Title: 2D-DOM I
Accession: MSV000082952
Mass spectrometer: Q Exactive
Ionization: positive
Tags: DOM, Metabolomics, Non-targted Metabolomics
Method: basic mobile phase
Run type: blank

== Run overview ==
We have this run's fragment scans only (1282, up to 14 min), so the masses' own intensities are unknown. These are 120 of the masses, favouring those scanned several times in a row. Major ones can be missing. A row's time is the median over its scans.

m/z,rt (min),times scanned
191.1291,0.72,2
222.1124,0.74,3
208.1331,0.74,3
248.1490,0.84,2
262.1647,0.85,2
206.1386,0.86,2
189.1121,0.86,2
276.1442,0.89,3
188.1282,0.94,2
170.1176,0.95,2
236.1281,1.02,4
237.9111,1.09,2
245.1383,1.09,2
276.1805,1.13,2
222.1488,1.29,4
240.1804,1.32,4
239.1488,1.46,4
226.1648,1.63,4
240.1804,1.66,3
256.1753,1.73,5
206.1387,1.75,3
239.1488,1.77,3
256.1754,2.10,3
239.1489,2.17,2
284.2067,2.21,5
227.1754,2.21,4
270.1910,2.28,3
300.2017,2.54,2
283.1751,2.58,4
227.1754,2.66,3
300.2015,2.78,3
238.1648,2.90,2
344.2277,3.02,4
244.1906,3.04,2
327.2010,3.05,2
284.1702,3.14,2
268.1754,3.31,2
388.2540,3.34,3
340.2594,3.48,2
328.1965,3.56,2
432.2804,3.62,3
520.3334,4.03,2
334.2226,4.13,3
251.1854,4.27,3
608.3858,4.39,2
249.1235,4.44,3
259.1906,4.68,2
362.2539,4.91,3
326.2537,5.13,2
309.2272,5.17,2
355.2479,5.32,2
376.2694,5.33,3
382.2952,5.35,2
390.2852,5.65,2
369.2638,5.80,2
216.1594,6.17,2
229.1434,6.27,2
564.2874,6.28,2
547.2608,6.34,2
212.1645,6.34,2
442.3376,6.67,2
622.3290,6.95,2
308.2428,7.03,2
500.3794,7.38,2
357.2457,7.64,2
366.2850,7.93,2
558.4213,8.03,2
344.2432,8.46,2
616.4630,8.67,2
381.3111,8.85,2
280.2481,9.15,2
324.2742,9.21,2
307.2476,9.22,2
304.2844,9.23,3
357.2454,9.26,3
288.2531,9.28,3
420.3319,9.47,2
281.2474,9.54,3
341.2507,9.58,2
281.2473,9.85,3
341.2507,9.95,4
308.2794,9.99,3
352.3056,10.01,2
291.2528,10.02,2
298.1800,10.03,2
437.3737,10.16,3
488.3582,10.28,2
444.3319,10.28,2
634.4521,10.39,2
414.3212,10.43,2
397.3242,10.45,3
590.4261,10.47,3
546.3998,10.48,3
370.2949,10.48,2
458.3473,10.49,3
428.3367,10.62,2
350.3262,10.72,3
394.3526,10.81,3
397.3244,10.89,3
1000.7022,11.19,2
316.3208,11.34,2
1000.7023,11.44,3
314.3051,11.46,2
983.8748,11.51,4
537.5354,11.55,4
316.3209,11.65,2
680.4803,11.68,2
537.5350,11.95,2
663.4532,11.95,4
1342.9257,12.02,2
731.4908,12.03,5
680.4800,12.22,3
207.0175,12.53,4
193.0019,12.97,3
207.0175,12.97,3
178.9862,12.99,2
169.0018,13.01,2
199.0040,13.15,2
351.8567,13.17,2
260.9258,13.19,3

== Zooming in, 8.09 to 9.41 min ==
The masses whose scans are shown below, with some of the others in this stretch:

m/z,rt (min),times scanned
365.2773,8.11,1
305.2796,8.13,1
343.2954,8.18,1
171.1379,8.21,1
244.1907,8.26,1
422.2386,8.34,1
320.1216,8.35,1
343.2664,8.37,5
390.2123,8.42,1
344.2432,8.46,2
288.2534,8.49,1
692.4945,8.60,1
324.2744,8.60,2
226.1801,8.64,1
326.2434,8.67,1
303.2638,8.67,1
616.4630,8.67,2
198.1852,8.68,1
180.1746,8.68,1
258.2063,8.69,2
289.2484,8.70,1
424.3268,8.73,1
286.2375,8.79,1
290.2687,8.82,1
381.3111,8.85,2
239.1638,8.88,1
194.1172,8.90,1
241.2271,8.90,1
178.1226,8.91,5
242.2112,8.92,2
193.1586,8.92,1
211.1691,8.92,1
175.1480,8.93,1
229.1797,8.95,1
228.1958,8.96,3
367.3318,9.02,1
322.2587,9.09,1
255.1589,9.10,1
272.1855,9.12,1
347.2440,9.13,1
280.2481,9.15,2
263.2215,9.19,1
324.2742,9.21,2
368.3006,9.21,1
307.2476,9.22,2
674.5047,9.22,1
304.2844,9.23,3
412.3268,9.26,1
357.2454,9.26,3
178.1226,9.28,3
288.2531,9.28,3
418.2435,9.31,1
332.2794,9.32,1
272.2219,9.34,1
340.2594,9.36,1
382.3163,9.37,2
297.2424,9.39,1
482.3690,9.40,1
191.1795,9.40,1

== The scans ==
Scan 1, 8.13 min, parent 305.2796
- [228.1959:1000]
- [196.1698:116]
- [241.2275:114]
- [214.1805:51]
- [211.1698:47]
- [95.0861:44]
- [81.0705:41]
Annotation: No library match. Formula candidates: C16H37N2O3+ 0.53. The first would be C16H36N2O3 as [M+H]+.

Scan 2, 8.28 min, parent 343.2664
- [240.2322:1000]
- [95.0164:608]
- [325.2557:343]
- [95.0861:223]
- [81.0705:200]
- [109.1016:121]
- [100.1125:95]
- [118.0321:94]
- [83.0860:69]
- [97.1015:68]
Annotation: Fragments: 109.1016 C8H13+, 97.1015 C7H13+, 95.0861 C7H11+, 95.0164 C2H7O2S+, 83.0860 C6H11+, 81.0705 C6H9+. C20H39O2S+; most likely C20H38O2S as [M+H]+. No structure assigned.

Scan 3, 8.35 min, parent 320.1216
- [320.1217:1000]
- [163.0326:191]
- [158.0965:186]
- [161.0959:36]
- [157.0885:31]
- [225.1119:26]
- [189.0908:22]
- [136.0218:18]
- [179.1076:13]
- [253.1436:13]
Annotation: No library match. Formula candidates: C19H18N3S+ 0.80. The first would be C19H17N3S as [M+H]+.

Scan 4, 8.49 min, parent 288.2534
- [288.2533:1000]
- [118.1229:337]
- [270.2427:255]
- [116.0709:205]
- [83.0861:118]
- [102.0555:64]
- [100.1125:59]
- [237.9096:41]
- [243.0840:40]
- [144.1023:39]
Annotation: C16H34NO3+; most likely C16H33NO3 as [M+H]+. No structure assigned.

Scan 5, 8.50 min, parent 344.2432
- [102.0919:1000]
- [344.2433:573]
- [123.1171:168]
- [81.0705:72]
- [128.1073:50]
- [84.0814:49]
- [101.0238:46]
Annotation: Assigned ions: 128.1073 C7H14NO+, 123.1171 C9H15+, 102.0919 C5H12NO+, 81.0705 C6H9+. Composition C18H34NO5+; not identified further.

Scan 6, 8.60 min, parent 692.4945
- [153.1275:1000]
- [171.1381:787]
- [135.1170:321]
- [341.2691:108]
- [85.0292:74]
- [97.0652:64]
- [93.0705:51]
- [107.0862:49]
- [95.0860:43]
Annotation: C36H70NO11+; most likely C36H66O11 as [M+NH4]+. No structure assigned.
Structure candidates for C36H66O11 [M+NH4]+, most likely first: CCCCCCCC(CC(=O)O)OC(=O)CC(CCCCCCC)OC(=O)CC(CCCCCCC)OC1OC(C)C(O)C(O)C1O (in silico) 0.15 | none of these 0.85

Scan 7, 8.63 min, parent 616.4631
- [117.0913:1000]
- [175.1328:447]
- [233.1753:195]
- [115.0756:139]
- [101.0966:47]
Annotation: [M+NH4]+ of C30H62O11: PPG (10), CC(O)COC(C)COC(C)COC(C)COC(C)COC(C)COC(C)COC(C)COC(C)COC(C)CO, or an isomer much like it. Class: Organooxygen compounds.
Structure candidates for C30H62O11 [M+NH4]+, most likely first: PPG (10), CC(O)COC(C)COC(C)COC(C)COC(C)COC(C)COC(C)COC(C)COC(C)COC(C)CO 0.48 | CC(O)COC(C)COC(C)COC(C)COC(C)COCC(C)OCC(C)OCC(C)OCC(C)OCC(C)O 0.10 | none of these 0.42

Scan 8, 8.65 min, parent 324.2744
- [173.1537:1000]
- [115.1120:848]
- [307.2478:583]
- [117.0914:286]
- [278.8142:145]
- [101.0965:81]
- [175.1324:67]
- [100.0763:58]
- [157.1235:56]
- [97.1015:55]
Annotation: Assigned ions: 307.2478 C16H35O5+, 173.1537 C10H21O2+, 115.1120 C7H15O+. C16H38NO5+; most likely C16H34O5 as [M+NH4]+. No structure assigned. Class: Organooxygen compounds.
Structure candidates for C16H34O5 [M+NH4]+, most likely first: CCCCOCC(C)OCC(C)OCC(C)OCC(C)O 0.45 | 3-[3-[3-(3-butoxypropoxy)propoxy]propoxy]propan-1-ol, CCCCOCCCOCCCOCCCOCCCO 0.16 | 2-[2-[2-(2-butoxypropoxy)propoxy]propoxy]propan-1-ol, CCCCOC(C)COC(C)COC(C)COC(C)CO 0.04 | none of these 0.35

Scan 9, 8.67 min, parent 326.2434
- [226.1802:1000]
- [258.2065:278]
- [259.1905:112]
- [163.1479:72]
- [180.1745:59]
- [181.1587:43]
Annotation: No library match. Formula candidates: C17H32N3O3+ 0.75. The first would be C17H31N3O3 as [M+H]+. Under C17H32N3O3+: peaks explained: 258.2065 C14H28NO3+, 226.1802 C13H24NO2+, 180.1745 C12H22N+, 163.1479 C12H19+.

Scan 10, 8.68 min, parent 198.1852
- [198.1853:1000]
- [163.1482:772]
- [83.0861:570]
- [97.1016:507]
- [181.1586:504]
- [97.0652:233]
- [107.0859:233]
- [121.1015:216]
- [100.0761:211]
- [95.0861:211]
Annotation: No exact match. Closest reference: 3-hydroxylauric acid, CCCCCCCCCC(O)CC(=O)O ([M+H-H2O]+ 199.1693), shifted by -0.9840 (+HN -O). Ion formula C12H24NO+. Probably O replaced by NH (such as acid to amide); the site is not known.

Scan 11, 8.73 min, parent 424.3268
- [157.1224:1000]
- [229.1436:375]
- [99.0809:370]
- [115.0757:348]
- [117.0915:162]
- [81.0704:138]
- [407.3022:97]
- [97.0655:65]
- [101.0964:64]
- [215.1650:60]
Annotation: Assigned ions: 229.1436 C12H21O4+, 157.1224 C9H17O2+. Tentatively C=CCOCC(C)OCC(C)OCC(C)OCC(C)OCC(C)OCC(C)O (C21H42O7, [M+NH4]+). Class: Organooxygen compounds.
Structure candidates for C21H42O7 [M+NH4]+, most likely first: C=CCOCC(C)OCC(C)OCC(C)OCC(C)OCC(C)OCC(C)O 0.61 | none of these 0.39

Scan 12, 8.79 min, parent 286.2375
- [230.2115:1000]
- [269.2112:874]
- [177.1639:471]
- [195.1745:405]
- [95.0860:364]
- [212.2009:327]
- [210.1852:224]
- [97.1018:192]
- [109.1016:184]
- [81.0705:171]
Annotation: Fragments: 269.2112 C16H29O3+, 230.2115 C13H28NO2+, 212.2009 C13H26NO+, 195.1745 C13H23O+, 177.1639 C13H21+, 95.0860 C7H11+. C16H32NO3+; most likely C16H31NO3 as [M+H]+. No structure assigned.

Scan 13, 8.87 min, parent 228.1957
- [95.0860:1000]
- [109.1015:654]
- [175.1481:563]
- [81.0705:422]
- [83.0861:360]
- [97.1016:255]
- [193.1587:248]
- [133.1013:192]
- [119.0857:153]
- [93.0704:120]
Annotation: Peaks explained: 175.1481 C13H19+, 109.1015 C8H13+, 97.1016 C7H13+, 95.0860 C7H11+, 83.0861 C6H11+, 81.0705 C6H9+. Composition C13H26NO2+; not identified further. Class: Fatty Acyls.

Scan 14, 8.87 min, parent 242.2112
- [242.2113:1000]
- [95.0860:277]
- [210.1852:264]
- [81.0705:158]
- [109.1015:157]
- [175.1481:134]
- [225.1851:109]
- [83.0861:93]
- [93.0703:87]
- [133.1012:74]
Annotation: Composition C14H28NO2+; not identified further.

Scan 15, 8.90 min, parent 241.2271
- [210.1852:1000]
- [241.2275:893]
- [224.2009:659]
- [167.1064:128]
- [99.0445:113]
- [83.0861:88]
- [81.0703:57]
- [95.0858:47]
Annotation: Peaks explained: 224.2009 C14H26NO+, 210.1852 C13H24NO+. C14H29N2O+; most likely C14H28N2O as [M+H]+. No structure assigned.

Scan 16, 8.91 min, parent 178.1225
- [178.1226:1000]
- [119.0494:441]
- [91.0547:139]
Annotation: Peaks explained: 119.0494 C8H7O+, 91.0547 C7H7+. Composition C11H16NO+; not identified further.
Structure candidates for C11H16NO [M]+, most likely first: trimethyl(phenacyl)azanium, C[N+](C)(C)CC(=O)c1ccccc1 0.51 | none of these 0.49

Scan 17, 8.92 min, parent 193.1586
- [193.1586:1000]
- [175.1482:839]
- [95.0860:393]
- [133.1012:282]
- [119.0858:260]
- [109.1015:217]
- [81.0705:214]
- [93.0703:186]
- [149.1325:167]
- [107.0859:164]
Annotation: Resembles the [M+H-H2O]+ spectrum of FA 14:1 (m/z 209.1900); the precursor differs by -CH4. Ion formula C13H21O+. The scaffold is a hypothesis.

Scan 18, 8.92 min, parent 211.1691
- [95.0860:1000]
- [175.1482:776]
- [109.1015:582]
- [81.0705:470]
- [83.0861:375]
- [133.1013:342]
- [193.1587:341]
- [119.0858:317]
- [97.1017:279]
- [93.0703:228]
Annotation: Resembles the [M+H-H2O]+ spectrum of 3-hydroxylauric acid (CCCCCCCCCC(O)CC(=O)O, m/z 199.1693); the precursor differs by +C. Ion formula C13H23O2+. The link is tentative.

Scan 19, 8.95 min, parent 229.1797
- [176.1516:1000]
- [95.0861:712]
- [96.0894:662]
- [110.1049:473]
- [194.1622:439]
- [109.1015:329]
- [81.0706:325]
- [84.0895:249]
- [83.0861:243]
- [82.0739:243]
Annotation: C13H25O3+; most likely C13H24O3 as [M+H]+. No structure assigned. Much of the strong signal is not assigned to this ion.

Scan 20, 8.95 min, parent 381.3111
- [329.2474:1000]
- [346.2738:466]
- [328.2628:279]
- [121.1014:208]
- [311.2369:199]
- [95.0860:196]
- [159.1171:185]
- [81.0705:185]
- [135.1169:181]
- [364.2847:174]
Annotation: Ion formula probably C22H41N2O3+. This spectrum alone may not be enough to confirm it.

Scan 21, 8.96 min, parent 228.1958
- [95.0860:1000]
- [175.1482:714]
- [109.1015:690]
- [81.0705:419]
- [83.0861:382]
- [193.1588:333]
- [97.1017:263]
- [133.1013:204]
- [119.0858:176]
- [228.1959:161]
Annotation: Assigned product ions: 175.1482 C13H19+, 109.1015 C8H13+, 95.0860 C7H11+. Composition C13H26NO2+; not identified further. Class: Fatty Acyls.

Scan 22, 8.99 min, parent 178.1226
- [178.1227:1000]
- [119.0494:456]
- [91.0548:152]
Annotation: Peaks explained: 119.0494 C8H7O+, 91.0548 C7H7+. Composition C11H16NO+; not identified further.
Structure candidates for C11H16NO [M]+, most likely first: trimethyl(phenacyl)azanium, C[N+](C)(C)CC(=O)c1ccccc1 0.19 | [(E)-2-(4-hydroxyphenyl)ethenyl]-trimethylazanium, C[N+](C)(C)C=Cc1ccc(O)cc1 0.06 | trimethyl-(4-methylbenzoyl)azanium, Cc1ccc(C(=O)[N+](C)(C)C)cc1 0.06 | (2-formylphenyl)methyl-trimethylazanium, C[N+](C)(C)Cc1ccccc1C=O 0.04 | none of these 0.65

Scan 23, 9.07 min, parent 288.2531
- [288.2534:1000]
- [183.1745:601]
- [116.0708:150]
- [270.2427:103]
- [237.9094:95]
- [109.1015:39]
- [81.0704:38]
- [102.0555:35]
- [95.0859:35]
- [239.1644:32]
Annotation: Composition C16H34NO3+; not identified further.
Structure candidates for C16H33NO3 [M+H]+, most likely first: Lauryl diethanolamide, CCCCCCCCCCCC(=O)N(CCO)CCO 0.07 | 2-(dodecylamino)-3-hydroxybutanoic acid, CCCCCCCCCCCCNC(C(=O)O)C(C)O 0.03 | none of these 0.90

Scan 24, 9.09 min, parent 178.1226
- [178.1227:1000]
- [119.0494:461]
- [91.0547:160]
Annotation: Peaks explained: 119.0494 C8H7O+, 91.0547 C7H7+. Composition C11H16NO+; not identified further.
Structure candidates for C11H16NO [M]+, most likely first: trimethyl(phenacyl)azanium, C[N+](C)(C)CC(=O)c1ccccc1 0.19 | [(E)-2-(4-hydroxyphenyl)ethenyl]-trimethylazanium, C[N+](C)(C)C=Cc1ccc(O)cc1 0.06 | trimethyl-(4-methylbenzoyl)azanium, Cc1ccc(C(=O)[N+](C)(C)C)cc1 0.06 | (2-formylphenyl)methyl-trimethylazanium, C[N+](C)(C)Cc1ccccc1C=O 0.04 | none of these 0.65

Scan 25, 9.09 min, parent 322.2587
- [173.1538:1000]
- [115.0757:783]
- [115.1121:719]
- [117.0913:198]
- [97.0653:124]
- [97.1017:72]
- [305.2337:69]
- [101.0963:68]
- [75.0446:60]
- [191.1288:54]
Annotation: C16H36NO5+; most likely C16H32O5 as [M+NH4]+. No structure assigned.

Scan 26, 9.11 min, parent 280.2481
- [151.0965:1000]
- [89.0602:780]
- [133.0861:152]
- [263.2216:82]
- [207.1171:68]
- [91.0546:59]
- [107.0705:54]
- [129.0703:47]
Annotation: C14H34NO4+; most likely C14H30O4 as [M+NH4]+. No structure assigned. Class: Organooxygen compounds.
Structure candidates for C14H30O4 [M+NH4]+, most likely first: 2-[2-(2-octoxyethoxy)ethoxy]ethanol, CCCCCCCCOCCOCCOCCO 0.43 | none of these 0.57

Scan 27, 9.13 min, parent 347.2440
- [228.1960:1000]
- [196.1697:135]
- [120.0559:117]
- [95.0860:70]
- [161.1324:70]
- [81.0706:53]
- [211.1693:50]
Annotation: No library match. Formula candidates: C19H31N4O2+ 0.76. The first would be C19H30N4O2 as [M+H]+. Under C19H31N4O2+: fragment formulas: 228.1960 C13H26NO2+, 196.1697 C12H22NO+, 120.0559 C6H6N3+.

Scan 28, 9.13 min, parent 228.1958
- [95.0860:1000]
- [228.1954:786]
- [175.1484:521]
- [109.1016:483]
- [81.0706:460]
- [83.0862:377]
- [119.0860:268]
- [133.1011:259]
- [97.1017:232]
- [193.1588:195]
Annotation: Composition C13H26NO2+; not identified further. Class: Fatty Acyls.

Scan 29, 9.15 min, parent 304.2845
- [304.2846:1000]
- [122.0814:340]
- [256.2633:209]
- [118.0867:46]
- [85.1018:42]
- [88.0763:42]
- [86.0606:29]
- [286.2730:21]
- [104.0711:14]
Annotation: Fragment formulas: 256.2633 C16H34NO+, 122.0814 C4H12NO3+, 118.0867 C5H12NO2+, 85.1018 C6H13+. Composition C17H38NO3+; not identified further. Class: Organonitrogen compounds.

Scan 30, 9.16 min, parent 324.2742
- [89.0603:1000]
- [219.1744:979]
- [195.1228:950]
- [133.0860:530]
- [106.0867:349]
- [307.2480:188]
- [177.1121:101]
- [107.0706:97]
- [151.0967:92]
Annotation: Fragments: 307.2480 C16H35O5+, 195.1228 C8H19O5+, 177.1121 C8H17O4+, 133.0860 C6H13O3+, 107.0706 C4H11O3+, 89.0603 C4H9O2+. Composition C16H38NO5+; not identified further. Class: Organooxygen compounds.

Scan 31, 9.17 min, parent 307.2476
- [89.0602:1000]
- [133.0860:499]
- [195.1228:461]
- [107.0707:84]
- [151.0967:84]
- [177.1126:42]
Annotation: Peaks explained: 195.1228 C8H19O5+, 177.1126 C8H17O4+, 151.0967 C6H15O4+, 133.0860 C6H13O3+, 107.0707 C4H11O3+, 89.0602 C4H9O2+. Composition C16H35O5+; not identified further. Class: Organooxygen compounds.

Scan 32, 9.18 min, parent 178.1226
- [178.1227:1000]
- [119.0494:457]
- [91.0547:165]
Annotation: Composition C11H16NO+; not identified further.
Structure candidates for C11H16NO [M]+, most likely first: trimethyl(phenacyl)azanium, C[N+](C)(C)CC(=O)c1ccccc1 0.19 | [(E)-2-(4-hydroxyphenyl)ethenyl]-trimethylazanium, C[N+](C)(C)C=Cc1ccc(O)cc1 0.06 | trimethyl-(4-methylbenzoyl)azanium, Cc1ccc(C(=O)[N+](C)(C)C)cc1 0.06 | (2-formylphenyl)methyl-trimethylazanium, C[N+](C)(C)Cc1ccccc1C=O 0.04 | none of these 0.65

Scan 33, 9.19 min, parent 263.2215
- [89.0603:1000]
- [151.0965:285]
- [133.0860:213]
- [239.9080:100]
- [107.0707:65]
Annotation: Comes out with scan 26, and together they fit one molecule, C14H30O4, as [M+NH4]+ there and [M+H]+ here. So this ion is probably C14H31O4+.

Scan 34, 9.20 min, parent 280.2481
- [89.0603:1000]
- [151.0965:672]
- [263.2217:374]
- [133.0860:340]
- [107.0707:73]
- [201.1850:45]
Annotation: C14H34NO4+; most likely C14H30O4 as [M+NH4]+. No structure assigned. Class: Organooxygen compounds.
Structure candidates for C14H30O4 [M+NH4]+, most likely first: 2-[2-(2-octoxyethoxy)ethoxy]ethanol, CCCCCCCCOCCOCCOCCO 0.43 | none of these 0.57

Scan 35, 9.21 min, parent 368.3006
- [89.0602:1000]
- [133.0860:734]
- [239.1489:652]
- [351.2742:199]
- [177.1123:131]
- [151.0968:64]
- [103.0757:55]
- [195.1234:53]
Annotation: Fragments: 133.0860 C6H13O3+, 89.0602 C4H9O2+. [M+NH4]+ of C18H38O6, probably 3,6,9,12,15-Pentaoxatricosan-1-ol, CCCCCCCCOCCOCCOCCOCCOCCO. Class: Organooxygen compounds.
Structure candidates for C18H38O6 [M+NH4]+, most likely first: 3,6,9,12,15-Pentaoxatricosan-1-ol, CCCCCCCCOCCOCCOCCOCCOCCO 0.71 | none of these 0.29

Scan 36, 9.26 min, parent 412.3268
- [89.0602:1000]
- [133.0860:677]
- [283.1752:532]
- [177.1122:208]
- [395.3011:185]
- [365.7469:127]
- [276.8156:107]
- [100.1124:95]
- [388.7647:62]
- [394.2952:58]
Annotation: Assigned product ions: 133.0860 C6H13O3+, 89.0602 C4H9O2+. C20H46NO7+; most likely C20H42O7 as [M+NH4]+. No structure assigned. Class: Organooxygen compounds.
Structure candidates for C20H42O7 [M+NH4]+, most likely first: CCCCCCCCOCCOCCOCCOCCOCCOCCO 0.50 | none of these 0.50

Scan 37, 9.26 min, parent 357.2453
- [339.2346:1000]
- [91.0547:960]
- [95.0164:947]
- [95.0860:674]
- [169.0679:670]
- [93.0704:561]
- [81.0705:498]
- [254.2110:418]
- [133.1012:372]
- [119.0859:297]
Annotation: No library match. No formula scored well. Fragments with one fitting formula: 133.1012 C10H13+, 95.0860 C7H11+, 93.0704 C7H9+, 91.0547 C7H7+, 81.0705 C6H9+. Commonly read as 91.0547 (benzyl or tropylium), though other structures fit.

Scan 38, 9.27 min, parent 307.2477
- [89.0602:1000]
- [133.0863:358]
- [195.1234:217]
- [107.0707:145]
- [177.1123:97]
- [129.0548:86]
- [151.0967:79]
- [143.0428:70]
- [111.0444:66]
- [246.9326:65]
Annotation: Composition C16H35O5+; not identified further. Class: Organooxygen compounds.

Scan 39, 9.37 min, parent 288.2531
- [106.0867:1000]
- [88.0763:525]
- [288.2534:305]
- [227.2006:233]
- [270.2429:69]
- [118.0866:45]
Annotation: Assigned ions: 227.2006 C14H27O2+, 106.0867 C4H12NO2+, 88.0763 C4H10NO+. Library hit: Lauryl diethanolamide; C16H33NO3; [M+H]+; CCCCCCCCCCCC(=O)N(CCO)CCO. Branching and double-bond position are not determined by this spectrum. Belongs to Lipids and lipid-like molecules / Fatty Acyls.

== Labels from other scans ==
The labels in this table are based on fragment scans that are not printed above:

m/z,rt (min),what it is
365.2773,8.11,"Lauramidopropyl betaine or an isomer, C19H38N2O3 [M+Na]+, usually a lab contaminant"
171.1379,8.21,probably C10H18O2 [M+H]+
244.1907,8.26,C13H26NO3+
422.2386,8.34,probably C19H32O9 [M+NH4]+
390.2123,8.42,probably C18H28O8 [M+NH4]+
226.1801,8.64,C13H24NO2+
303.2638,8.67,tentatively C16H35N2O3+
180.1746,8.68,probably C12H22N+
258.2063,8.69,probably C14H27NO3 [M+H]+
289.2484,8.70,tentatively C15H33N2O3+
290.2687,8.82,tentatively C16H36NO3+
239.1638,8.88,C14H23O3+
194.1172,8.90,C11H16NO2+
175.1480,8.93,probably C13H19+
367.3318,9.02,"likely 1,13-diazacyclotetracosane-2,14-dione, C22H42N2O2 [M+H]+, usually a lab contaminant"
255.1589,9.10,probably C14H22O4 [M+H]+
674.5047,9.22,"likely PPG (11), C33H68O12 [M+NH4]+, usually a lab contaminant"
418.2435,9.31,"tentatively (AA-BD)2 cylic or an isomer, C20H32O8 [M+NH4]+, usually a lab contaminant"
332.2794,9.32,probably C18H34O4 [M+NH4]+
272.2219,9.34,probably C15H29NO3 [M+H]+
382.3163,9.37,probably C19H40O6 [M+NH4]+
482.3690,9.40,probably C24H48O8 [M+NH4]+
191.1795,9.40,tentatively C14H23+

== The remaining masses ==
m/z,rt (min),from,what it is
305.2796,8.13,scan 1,unknown
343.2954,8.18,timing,"probably [M+H]+ of the molecule that gives 365.2773 (Lauramidopropyl betaine or an isomer), usually a lab contaminant"
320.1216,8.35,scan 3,unknown
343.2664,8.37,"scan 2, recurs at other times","probably C20H38O2S [M+H]+ (perhaps background, or a peak's tail)"
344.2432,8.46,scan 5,C18H34NO5+
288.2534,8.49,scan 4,probably C16H33NO3 [M+H]+
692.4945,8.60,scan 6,probably C36H66O11 [M+NH4]+
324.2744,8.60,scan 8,probably C16H34O5 [M+NH4]+
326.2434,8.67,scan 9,unknown
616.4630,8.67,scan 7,"PPG (10) or an isomer, C30H62O11 [M+NH4]+, usually a lab contaminant"
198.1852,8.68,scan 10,C12H24NO+
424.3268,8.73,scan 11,"tentatively C=CCOCC(C)OCC(C)OCC(C)OCC(C)OCC(C)OCC(C)O, C21H42O7 [M+NH4]+, usually a lab contaminant"
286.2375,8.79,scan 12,probably C16H31NO3 [M+H]+
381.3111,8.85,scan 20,tentatively C22H41N2O3+
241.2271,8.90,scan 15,probably C14H28N2O [M+H]+
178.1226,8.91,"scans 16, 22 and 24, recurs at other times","C11H16NO+ (perhaps background, or a peak's tail)"
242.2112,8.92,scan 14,C14H28NO2+
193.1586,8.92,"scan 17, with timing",probably [M+H-2H2O]+ of the molecule that gives 229.1797 (C13H24O3)
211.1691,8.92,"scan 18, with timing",probably [M+H-H2O]+ of the molecule that gives 229.1797 (C13H24O3)
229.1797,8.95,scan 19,probably C13H24O3 [M+H]+ (the spectrum may be mixed)
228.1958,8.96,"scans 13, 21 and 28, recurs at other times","C13H26NO2+ (perhaps background, or a peak's tail)"
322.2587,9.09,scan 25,probably C16H32O5 [M+NH4]+
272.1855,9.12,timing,probably [M+NH4]+ of the molecule that gives 255.1589 (C14H22O4)
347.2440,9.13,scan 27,unknown
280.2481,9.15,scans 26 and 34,probably C14H30O4 [M+NH4]+
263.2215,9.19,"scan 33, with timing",probably [M+H]+ of the molecule that gives 280.2481 (C14H30O4)
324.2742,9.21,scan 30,C16H38NO5+
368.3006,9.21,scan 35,"likely 3,6,9,12,15-Pentaoxatricosan-1-ol, C18H38O6 [M+NH4]+, usually a lab contaminant"
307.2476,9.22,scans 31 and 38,C16H35O5+
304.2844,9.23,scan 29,C17H38NO3+
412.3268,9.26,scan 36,probably C20H42O7 [M+NH4]+
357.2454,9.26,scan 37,unknown
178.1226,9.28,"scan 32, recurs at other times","C11H16NO+ (perhaps background, or a peak's tail)"
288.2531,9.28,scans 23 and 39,"putatively Lauryl diethanolamide or an isomer, C16H33NO3 [M+H]+, usually a lab contaminant"
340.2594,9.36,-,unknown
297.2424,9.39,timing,probably [M+H-H2O]+ of the molecule that gives 332.2794 (C18H34O4)

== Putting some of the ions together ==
- At 8.11 min, 2 masses probably come from one molecule, Lauramidopropyl betaine or an isomer (C19H38N2O3), usually a lab contaminant: 365.2773 [M+Na]+ and 343.2954 [M+H]+.
- At 8.95 min, 3 masses probably come from one molecule, C13H24O3: 229.1797 [M+H]+, 211.1691 [M+H-H2O]+ and 193.1586 [M+H-2H2O]+.
- At 9.10 min, 2 masses probably come from one molecule, C14H22O4: 255.1589 [M+H]+ and 272.1855 [M+NH4]+.
- At 9.15 min, 2 masses probably come from one molecule, C14H30O4: 280.2481 [M+NH4]+ and 263.2215 [M+H]+.
- At 9.32 min, 2 masses probably come from one molecule, C18H34O4: 332.2794 [M+NH4]+ and 297.2424 [M+H-H2O]+.